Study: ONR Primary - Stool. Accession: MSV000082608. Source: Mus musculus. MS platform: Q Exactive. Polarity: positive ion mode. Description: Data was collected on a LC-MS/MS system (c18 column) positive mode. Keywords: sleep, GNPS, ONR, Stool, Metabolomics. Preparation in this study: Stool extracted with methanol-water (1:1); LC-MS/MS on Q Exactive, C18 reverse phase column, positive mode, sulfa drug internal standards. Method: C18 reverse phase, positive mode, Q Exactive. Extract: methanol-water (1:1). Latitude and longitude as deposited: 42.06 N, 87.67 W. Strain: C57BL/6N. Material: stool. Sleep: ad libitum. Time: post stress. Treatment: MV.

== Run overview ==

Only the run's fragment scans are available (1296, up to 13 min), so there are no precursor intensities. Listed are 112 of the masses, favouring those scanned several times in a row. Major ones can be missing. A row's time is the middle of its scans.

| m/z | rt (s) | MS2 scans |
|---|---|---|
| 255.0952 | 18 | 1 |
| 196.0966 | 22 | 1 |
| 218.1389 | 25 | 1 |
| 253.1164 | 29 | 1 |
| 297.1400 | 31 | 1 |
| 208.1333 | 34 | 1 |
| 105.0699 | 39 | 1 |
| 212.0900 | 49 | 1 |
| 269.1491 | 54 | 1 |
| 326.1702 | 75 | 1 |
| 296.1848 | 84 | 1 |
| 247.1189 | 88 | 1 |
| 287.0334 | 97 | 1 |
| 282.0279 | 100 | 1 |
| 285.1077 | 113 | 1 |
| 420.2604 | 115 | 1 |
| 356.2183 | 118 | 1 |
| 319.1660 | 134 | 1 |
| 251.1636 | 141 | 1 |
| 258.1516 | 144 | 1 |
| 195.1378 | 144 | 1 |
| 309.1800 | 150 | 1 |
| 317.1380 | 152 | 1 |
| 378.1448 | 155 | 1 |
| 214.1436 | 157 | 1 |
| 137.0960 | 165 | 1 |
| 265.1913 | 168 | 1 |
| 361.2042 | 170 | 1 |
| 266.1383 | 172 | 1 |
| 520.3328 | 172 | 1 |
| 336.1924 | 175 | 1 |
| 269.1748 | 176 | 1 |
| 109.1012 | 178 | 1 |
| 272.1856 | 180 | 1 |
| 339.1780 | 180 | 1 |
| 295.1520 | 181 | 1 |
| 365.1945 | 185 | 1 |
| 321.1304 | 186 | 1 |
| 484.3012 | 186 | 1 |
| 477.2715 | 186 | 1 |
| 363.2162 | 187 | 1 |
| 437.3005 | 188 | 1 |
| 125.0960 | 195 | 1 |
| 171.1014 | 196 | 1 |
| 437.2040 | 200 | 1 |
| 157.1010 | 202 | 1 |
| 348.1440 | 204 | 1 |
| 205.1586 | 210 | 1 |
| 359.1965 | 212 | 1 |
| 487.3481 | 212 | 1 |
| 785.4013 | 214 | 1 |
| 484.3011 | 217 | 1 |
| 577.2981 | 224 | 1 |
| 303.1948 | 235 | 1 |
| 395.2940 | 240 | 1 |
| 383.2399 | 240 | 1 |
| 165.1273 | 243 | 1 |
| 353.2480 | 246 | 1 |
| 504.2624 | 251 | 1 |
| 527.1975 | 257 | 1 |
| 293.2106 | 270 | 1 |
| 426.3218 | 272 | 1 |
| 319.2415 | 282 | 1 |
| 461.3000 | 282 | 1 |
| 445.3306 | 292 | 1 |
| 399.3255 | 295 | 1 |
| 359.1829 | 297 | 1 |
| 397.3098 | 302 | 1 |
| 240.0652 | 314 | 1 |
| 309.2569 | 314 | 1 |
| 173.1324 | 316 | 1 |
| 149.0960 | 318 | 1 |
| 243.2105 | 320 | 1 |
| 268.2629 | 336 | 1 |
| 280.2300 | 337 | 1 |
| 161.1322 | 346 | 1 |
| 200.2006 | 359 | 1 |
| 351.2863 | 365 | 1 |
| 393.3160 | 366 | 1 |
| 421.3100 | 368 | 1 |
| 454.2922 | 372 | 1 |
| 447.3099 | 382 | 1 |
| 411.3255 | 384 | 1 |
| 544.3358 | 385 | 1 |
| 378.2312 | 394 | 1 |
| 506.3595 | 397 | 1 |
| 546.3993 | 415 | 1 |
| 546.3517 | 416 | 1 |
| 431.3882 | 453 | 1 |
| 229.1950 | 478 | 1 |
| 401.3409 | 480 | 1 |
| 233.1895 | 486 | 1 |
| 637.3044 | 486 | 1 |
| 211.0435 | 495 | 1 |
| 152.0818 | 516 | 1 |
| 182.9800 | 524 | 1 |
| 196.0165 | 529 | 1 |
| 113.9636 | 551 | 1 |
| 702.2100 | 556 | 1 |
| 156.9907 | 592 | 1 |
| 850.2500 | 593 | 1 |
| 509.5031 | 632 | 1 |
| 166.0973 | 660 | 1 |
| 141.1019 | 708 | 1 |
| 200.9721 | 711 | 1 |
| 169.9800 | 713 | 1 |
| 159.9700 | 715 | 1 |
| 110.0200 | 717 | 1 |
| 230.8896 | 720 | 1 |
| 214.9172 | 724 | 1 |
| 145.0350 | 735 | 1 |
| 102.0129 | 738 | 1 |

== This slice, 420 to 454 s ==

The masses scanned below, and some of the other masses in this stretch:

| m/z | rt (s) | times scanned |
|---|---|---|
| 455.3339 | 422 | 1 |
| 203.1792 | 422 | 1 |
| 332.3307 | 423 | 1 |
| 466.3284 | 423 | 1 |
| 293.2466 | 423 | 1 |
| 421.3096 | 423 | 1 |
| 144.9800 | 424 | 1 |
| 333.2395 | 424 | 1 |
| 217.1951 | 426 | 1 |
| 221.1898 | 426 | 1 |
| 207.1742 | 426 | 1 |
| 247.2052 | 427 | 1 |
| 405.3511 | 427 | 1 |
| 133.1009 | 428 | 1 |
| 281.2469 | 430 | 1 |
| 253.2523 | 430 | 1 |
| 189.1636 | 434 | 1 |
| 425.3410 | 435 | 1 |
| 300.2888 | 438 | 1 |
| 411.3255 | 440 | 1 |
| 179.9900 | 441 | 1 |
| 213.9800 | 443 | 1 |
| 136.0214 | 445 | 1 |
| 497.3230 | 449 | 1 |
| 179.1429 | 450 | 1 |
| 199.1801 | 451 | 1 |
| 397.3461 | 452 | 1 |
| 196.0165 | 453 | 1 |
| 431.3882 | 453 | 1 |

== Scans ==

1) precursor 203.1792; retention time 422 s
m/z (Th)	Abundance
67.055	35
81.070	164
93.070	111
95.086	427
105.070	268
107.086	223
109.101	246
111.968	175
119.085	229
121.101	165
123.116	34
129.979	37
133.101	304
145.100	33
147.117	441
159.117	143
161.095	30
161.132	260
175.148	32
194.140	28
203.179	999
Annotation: Composition C15H23+; not identified further. Confidence 1.00.
Assigned peaks:
m/z 203.179 precursor
m/z 175.148 C13H19+ loss of C2H4
m/z 161.132 C12H17+ loss of C3H6
m/z 159.117 C12H15+ loss of C3H8
m/z 147.117 C11H15+ loss of C4H8
m/z 133.101 C10H13+ loss of C5H10
m/z 123.116 C9H15+ loss of C6H8
m/z 121.101 C9H13+ loss of C6H10
m/z 119.085 C9H11+ loss of C6H12
m/z 109.101 C8H13+ loss of C7H10
m/z 107.086 C8H11+ loss of C7H12
m/z 105.070 C8H9+ loss of C7H14
m/z 95.086 C7H11+
m/z 93.070 C7H9+
m/z 81.070 C6H9+
m/z 67.055 C5H7+

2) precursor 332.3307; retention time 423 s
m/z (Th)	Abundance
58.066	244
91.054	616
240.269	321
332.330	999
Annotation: Benzyl-dimethyl-tetradecylammonium, CCCCCCCCCCCCCC[N+](C)(C)Cc1ccccc1 or a close isomer (C23H42N, [M]+). Confidence 0.97. Class: Benzene and substituted derivatives.
Assigned peaks:
m/z 332.330 precursor
m/z 240.269 C16H34N+ loss of C7H8
m/z 91.054 C7H7+
m/z 58.066 C3H8N+

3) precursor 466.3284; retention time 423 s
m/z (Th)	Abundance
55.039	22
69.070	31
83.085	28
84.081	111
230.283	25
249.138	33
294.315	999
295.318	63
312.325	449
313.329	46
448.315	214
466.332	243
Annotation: Ion C23H49NO6P+, likely [M+H]+ of C23H48NO6P; structure open. Confidence 0.96. Class: Glycerophospholipids.
Chance of each structure for C23H48NO6P [M+H]+:
9% CCCCCCCCC=CCCCCCCCCNCCOP(=O)(O)OCC(O)CO (in silico)
91% something else
Assigned peaks:
m/z 466.332 precursor
m/z 312.325 C20H42NO+
m/z 294.315 C20H40N+
m/z 84.081 C5H10N+

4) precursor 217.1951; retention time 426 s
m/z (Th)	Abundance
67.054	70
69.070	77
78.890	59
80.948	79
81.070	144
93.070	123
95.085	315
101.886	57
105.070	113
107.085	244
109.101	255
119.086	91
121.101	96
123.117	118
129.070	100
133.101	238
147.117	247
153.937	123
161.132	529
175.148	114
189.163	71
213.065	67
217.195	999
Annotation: Composition C16H25+; not identified further. Confidence 1.00.
Assigned peaks:
m/z 217.195 precursor
m/z 189.163 C14H21+ loss of C2H4
m/z 175.148 C13H19+ loss of C3H6
m/z 161.132 C12H17+ loss of C4H8
m/z 147.117 C11H15+ loss of C5H10
m/z 133.101 C10H13+ loss of C6H12
m/z 123.117 C9H15+ loss of C7H10
m/z 121.101 C9H13+ loss of C7H12
m/z 119.086 C9H11+ loss of C7H14
m/z 109.101 C8H13+
m/z 107.085 C8H11+
m/z 105.070 C8H9+
m/z 95.085 C7H11+
m/z 93.070 C7H9+
m/z 81.070 C6H9+
m/z 69.070 C5H9+
m/z 67.054 C5H7+

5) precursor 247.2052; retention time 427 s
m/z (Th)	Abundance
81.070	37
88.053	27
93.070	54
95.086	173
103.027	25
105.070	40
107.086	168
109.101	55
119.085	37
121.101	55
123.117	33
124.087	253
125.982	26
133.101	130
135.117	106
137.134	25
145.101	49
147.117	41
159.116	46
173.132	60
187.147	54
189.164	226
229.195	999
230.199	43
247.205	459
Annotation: Composition C17H27O+; not identified further. Confidence 1.00.
Chance of each structure for C17H26O [M+H]+:
13% CC(=O)CC1(C)C2CC3(CC=C2C)C(C)CCC13
3% CCC=CCC=CCC=CCC=CCCC(C)=O (in silico)
84% something else
Assigned peaks:
m/z 247.205 precursor
m/z 229.195 C17H25+ loss of H2O
m/z 189.164 C14H21+ loss of C3H6O
m/z 187.147 C14H19+ loss of C3H8O
m/z 173.132 C13H17+ loss of C4H10O
m/z 159.116 C12H15+ loss of C5H12O
m/z 147.117 C11H15+
m/z 145.101 C11H13+
m/z 135.117 C10H15+
m/z 133.101 C10H13+
m/z 121.101 C9H13+
m/z 109.101 C8H13+
m/z 107.086 C8H11+
m/z 105.070 C8H9+
m/z 95.086 C7H11+
m/z 93.070 C7H9+

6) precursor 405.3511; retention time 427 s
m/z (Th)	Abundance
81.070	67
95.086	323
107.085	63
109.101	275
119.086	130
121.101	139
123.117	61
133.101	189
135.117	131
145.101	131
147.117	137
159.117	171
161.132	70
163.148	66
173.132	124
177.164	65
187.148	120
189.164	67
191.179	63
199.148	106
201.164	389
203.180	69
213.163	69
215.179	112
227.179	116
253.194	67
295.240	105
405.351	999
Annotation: Composition C30H45+; not identified further. Confidence 0.98.
Assigned peaks:
m/z 405.351 precursor
m/z 253.194 C19H25+
m/z 227.179 C17H23+
m/z 215.179 C16H23+
m/z 213.163 C16H21+
m/z 203.180 C15H23+
m/z 201.164 C15H21+
m/z 199.148 C15H19+
m/z 191.179 C14H23+
m/z 189.164 C14H21+
m/z 187.148 C14H19+
m/z 177.164 C13H21+
m/z 173.132 C13H17+
m/z 163.148 C12H19+
m/z 161.132 C12H17+
m/z 159.117 C12H15+
m/z 147.117 C11H15+
m/z 145.101 C11H13+
m/z 135.117 C10H15+
m/z 133.101 C10H13+
m/z 123.117 C9H15+
m/z 121.101 C9H13+
m/z 119.086 C9H11+
m/z 109.101 C8H13+
m/z 107.085 C8H11+
m/z 95.086 C7H11+
m/z 81.070 C6H9+

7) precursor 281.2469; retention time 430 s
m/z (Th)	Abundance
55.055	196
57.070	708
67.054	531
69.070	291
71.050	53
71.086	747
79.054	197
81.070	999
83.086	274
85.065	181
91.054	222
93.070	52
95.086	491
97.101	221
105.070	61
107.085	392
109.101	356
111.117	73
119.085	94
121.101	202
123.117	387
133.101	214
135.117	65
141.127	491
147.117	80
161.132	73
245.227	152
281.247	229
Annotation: Composition C18H33O2+; not identified further. Confidence 1.00. Class: Fatty Acyls.
Assigned peaks:
m/z 281.247 precursor
m/z 245.227 C18H29+ loss of 2 H2O
m/z 147.117 C11H15+
m/z 141.127 C9H17O+
m/z 135.117 C10H15+
m/z 133.101 C10H13+
m/z 123.117 C9H15+
m/z 121.101 C9H13+
m/z 119.085 C9H11+
m/z 111.117 C8H15+
m/z 109.101 C8H13+
m/z 107.085 C8H11+
m/z 105.070 C8H9+
m/z 97.101 C7H13+
m/z 95.086 C7H11+
m/z 93.070 C7H9+
m/z 91.054 C7H7+
m/z 85.065 C5H9O+
m/z 83.086 C6H11+
m/z 81.070 C6H9+
m/z 79.054 C6H7+
m/z 71.086 C5H11+
m/z 71.050 C4H7O+
m/z 69.070 C5H9+
m/z 67.054 C5H7+
m/z 57.070 C4H9+
m/z 55.055 C4H7+

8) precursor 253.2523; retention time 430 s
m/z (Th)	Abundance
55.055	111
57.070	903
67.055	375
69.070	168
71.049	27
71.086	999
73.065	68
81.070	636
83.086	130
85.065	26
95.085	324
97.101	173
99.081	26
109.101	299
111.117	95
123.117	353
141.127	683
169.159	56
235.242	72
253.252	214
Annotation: Composition C17H33O+; not identified further. Confidence 1.00. Class: Fatty Acyls.
Assigned peaks:
m/z 253.252 precursor
m/z 235.242 C17H31+ loss of H2O
m/z 169.159 C11H21O+ loss of C6H12
m/z 141.127 C9H17O+
m/z 123.117 C9H15+
m/z 111.117 C8H15+
m/z 109.101 C8H13+
m/z 97.101 C7H13+
m/z 95.085 C7H11+
m/z 83.086 C6H11+
m/z 81.070 C6H9+
m/z 73.065 C4H9O+
m/z 71.086 C5H11+
m/z 69.070 C5H9+
m/z 67.055 C5H7+
m/z 57.070 C4H9+
m/z 55.055 C4H7+

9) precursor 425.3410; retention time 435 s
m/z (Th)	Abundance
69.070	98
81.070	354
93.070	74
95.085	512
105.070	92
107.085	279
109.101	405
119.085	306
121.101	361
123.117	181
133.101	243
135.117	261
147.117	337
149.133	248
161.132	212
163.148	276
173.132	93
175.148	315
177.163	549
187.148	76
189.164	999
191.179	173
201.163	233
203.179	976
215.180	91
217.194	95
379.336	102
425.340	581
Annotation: Composition C29H45O2+; not identified further. Confidence 0.90.
Assigned peaks:
m/z 425.340 precursor
m/z 379.336 C28H43+ loss of CH2O2
m/z 217.194 C16H25+
m/z 215.180 C16H23+
m/z 203.179 C15H23+
m/z 201.163 C15H21+
m/z 191.179 C14H23+
m/z 189.164 C14H21+
m/z 187.148 C14H19+
m/z 177.163 C13H21+
m/z 175.148 C13H19+
m/z 173.132 C13H17+
m/z 163.148 C12H19+
m/z 161.132 C12H17+
m/z 149.133 C11H17+
m/z 147.117 C11H15+
m/z 135.117 C10H15+
m/z 133.101 C10H13+
m/z 123.117 C9H15+
m/z 121.101 C9H13+
m/z 119.085 C9H11+
m/z 109.101 C8H13+
m/z 107.085 C8H11+
m/z 105.070 C8H9+
m/z 95.085 C7H11+
m/z 93.070 C7H9+
m/z 81.070 C6H9+
m/z 69.070 C5H9+

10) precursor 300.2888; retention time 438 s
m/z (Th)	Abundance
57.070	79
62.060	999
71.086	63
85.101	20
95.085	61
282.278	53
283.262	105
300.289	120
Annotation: Palmitoylethanolamide, C18H37NO2, [M+H]+, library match (level 2). SMILES C(CCCCCCCCC)CCCCCC(=O)NCCO In shorthand, NAE 16:0. The spectrum does not place double bonds or branches. Belongs to Carboximidic acids and derivatives.
Assigned peaks:
m/z 300.289 precursor
m/z 283.262 C18H35O2+ loss of NH3
m/z 282.278 C18H36NO+ loss of H2O
m/z 95.085 C7H11+
m/z 85.101 C6H13+
m/z 71.086 C5H11+
m/z 62.060 C2H8NO+
m/z 57.070 C4H9+

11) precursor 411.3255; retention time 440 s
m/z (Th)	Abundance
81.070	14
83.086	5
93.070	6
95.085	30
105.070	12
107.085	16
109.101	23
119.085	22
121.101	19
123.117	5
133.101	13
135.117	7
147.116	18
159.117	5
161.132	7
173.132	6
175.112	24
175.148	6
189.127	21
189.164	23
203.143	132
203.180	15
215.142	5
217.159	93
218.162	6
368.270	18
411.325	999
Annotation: Composition C28H43O2+; not identified further. Confidence 0.99.
Assigned peaks:
m/z 411.325 precursor
m/z 368.270 C25H36O2+•
m/z 217.159 C15H21O+
m/z 203.180 C15H23+
m/z 203.143 C14H19O+
m/z 189.164 C14H21+
m/z 189.127 C13H17O+
m/z 175.148 C13H19+
m/z 175.112 C12H15O+
m/z 173.132 C13H17+
m/z 161.132 C12H17+
m/z 147.116 C11H15+
m/z 135.117 C10H15+
m/z 133.101 C10H13+
m/z 123.117 C9H15+
m/z 121.101 C9H13+
m/z 119.085 C9H11+
m/z 109.101 C8H13+
m/z 107.085 C8H11+
m/z 105.070 C8H9+
m/z 95.085 C7H11+
m/z 93.070 C7H9+
m/z 81.070 C6H9+

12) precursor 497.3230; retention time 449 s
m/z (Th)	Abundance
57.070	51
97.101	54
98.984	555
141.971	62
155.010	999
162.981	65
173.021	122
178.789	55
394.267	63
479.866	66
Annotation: [M+H]+ of LPG O-18:1, C24H49O8P. Confidence 0.91.
Assigned peaks:
m/z 173.021 C3H10O6P+
m/z 155.010 C3H8O5P+
m/z 98.984 H4O4P+
m/z 97.101 C7H13+
m/z 57.070 C4H9+

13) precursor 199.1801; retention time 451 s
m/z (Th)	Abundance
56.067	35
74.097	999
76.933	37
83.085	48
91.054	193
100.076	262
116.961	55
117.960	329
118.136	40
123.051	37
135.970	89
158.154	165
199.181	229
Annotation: Ion C11H23N2O+, likely [M+H]+ of C11H22N2O; structure open. Confidence 0.95. Class: Organic carbonic acids and derivatives.
Chance of each structure for C11H22N2O [M+H]+:
38% 3-cyclohexyl-1,1-diethylurea, CCN(CC)C(=O)NC1CCCCC1
62% something else
Assigned peaks:
m/z 199.181 precursor
m/z 158.154 C9H20NO+ loss of C2H3N
m/z 100.076 C5H10NO+ loss of C6H13N
m/z 91.054 C7H7+
m/z 83.085 C6H11+
m/z 74.097 C4H12N+

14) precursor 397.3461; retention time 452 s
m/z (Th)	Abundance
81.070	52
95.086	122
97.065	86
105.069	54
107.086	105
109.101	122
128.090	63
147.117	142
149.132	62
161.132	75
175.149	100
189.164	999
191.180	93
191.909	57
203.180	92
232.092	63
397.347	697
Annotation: Composition C28H45O+; not identified further. Confidence 0.97.
Assigned peaks:
m/z 397.347 precursor
m/z 203.180 C15H23+
m/z 191.180 C14H23+
m/z 189.164 C14H21+
m/z 175.149 C13H19+
m/z 161.132 C12H17+
m/z 149.132 C11H17+
m/z 147.117 C11H15+
m/z 109.101 C8H13+
m/z 107.086 C8H11+
m/z 105.069 C8H9+
m/z 97.065 C6H9O+
m/z 95.086 C7H11+
m/z 81.070 C6H9+

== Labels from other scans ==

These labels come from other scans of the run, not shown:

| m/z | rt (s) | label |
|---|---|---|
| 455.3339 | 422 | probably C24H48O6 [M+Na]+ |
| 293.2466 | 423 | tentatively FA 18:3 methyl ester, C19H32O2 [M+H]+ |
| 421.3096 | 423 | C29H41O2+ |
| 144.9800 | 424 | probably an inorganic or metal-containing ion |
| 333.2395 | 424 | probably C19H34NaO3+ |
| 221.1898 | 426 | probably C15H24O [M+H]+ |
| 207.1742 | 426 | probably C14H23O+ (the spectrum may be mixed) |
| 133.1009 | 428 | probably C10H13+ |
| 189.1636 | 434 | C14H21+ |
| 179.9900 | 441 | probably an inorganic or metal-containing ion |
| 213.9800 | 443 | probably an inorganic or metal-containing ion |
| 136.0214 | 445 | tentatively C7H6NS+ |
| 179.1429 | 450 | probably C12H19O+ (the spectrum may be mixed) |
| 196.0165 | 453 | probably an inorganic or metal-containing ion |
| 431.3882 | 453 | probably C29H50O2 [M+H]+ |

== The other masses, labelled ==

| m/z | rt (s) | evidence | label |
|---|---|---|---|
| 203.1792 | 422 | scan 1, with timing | probably [M+H-H2O]+ of the molecule that gives 221.1898 (C15H24O) |
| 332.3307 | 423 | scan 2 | Benzyl-dimethyl-tetradecylammonium or an isomer, C23H42N [M]+, usually a lab contaminant |
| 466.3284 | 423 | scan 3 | probably C23H48NO6P [M+H]+ |
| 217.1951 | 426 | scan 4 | C16H25+ |
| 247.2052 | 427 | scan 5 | C17H27O+ |
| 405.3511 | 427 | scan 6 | C30H45+ |
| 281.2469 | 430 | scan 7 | C18H33O2+ |
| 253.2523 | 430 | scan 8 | C17H33O+ |
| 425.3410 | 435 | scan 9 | C29H45O2+ |
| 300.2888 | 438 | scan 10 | putatively Palmitoylethanolamide or an isomer, C18H37NO2 [M+H]+ |
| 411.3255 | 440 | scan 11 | C28H43O2+ |
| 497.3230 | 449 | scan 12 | LPG O-18:1, C24H49O8P [M+H]+ |
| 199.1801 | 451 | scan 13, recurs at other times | probably C11H22N2O [M+H]+ (perhaps background, or a peak's tail) |
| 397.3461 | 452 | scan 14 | C28H45O+ |

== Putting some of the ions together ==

- At 426 s, 2 masses probably come from one molecule, C15H24O: 221.1898 [M+H]+ and 203.1792 [M+H-H2O]+.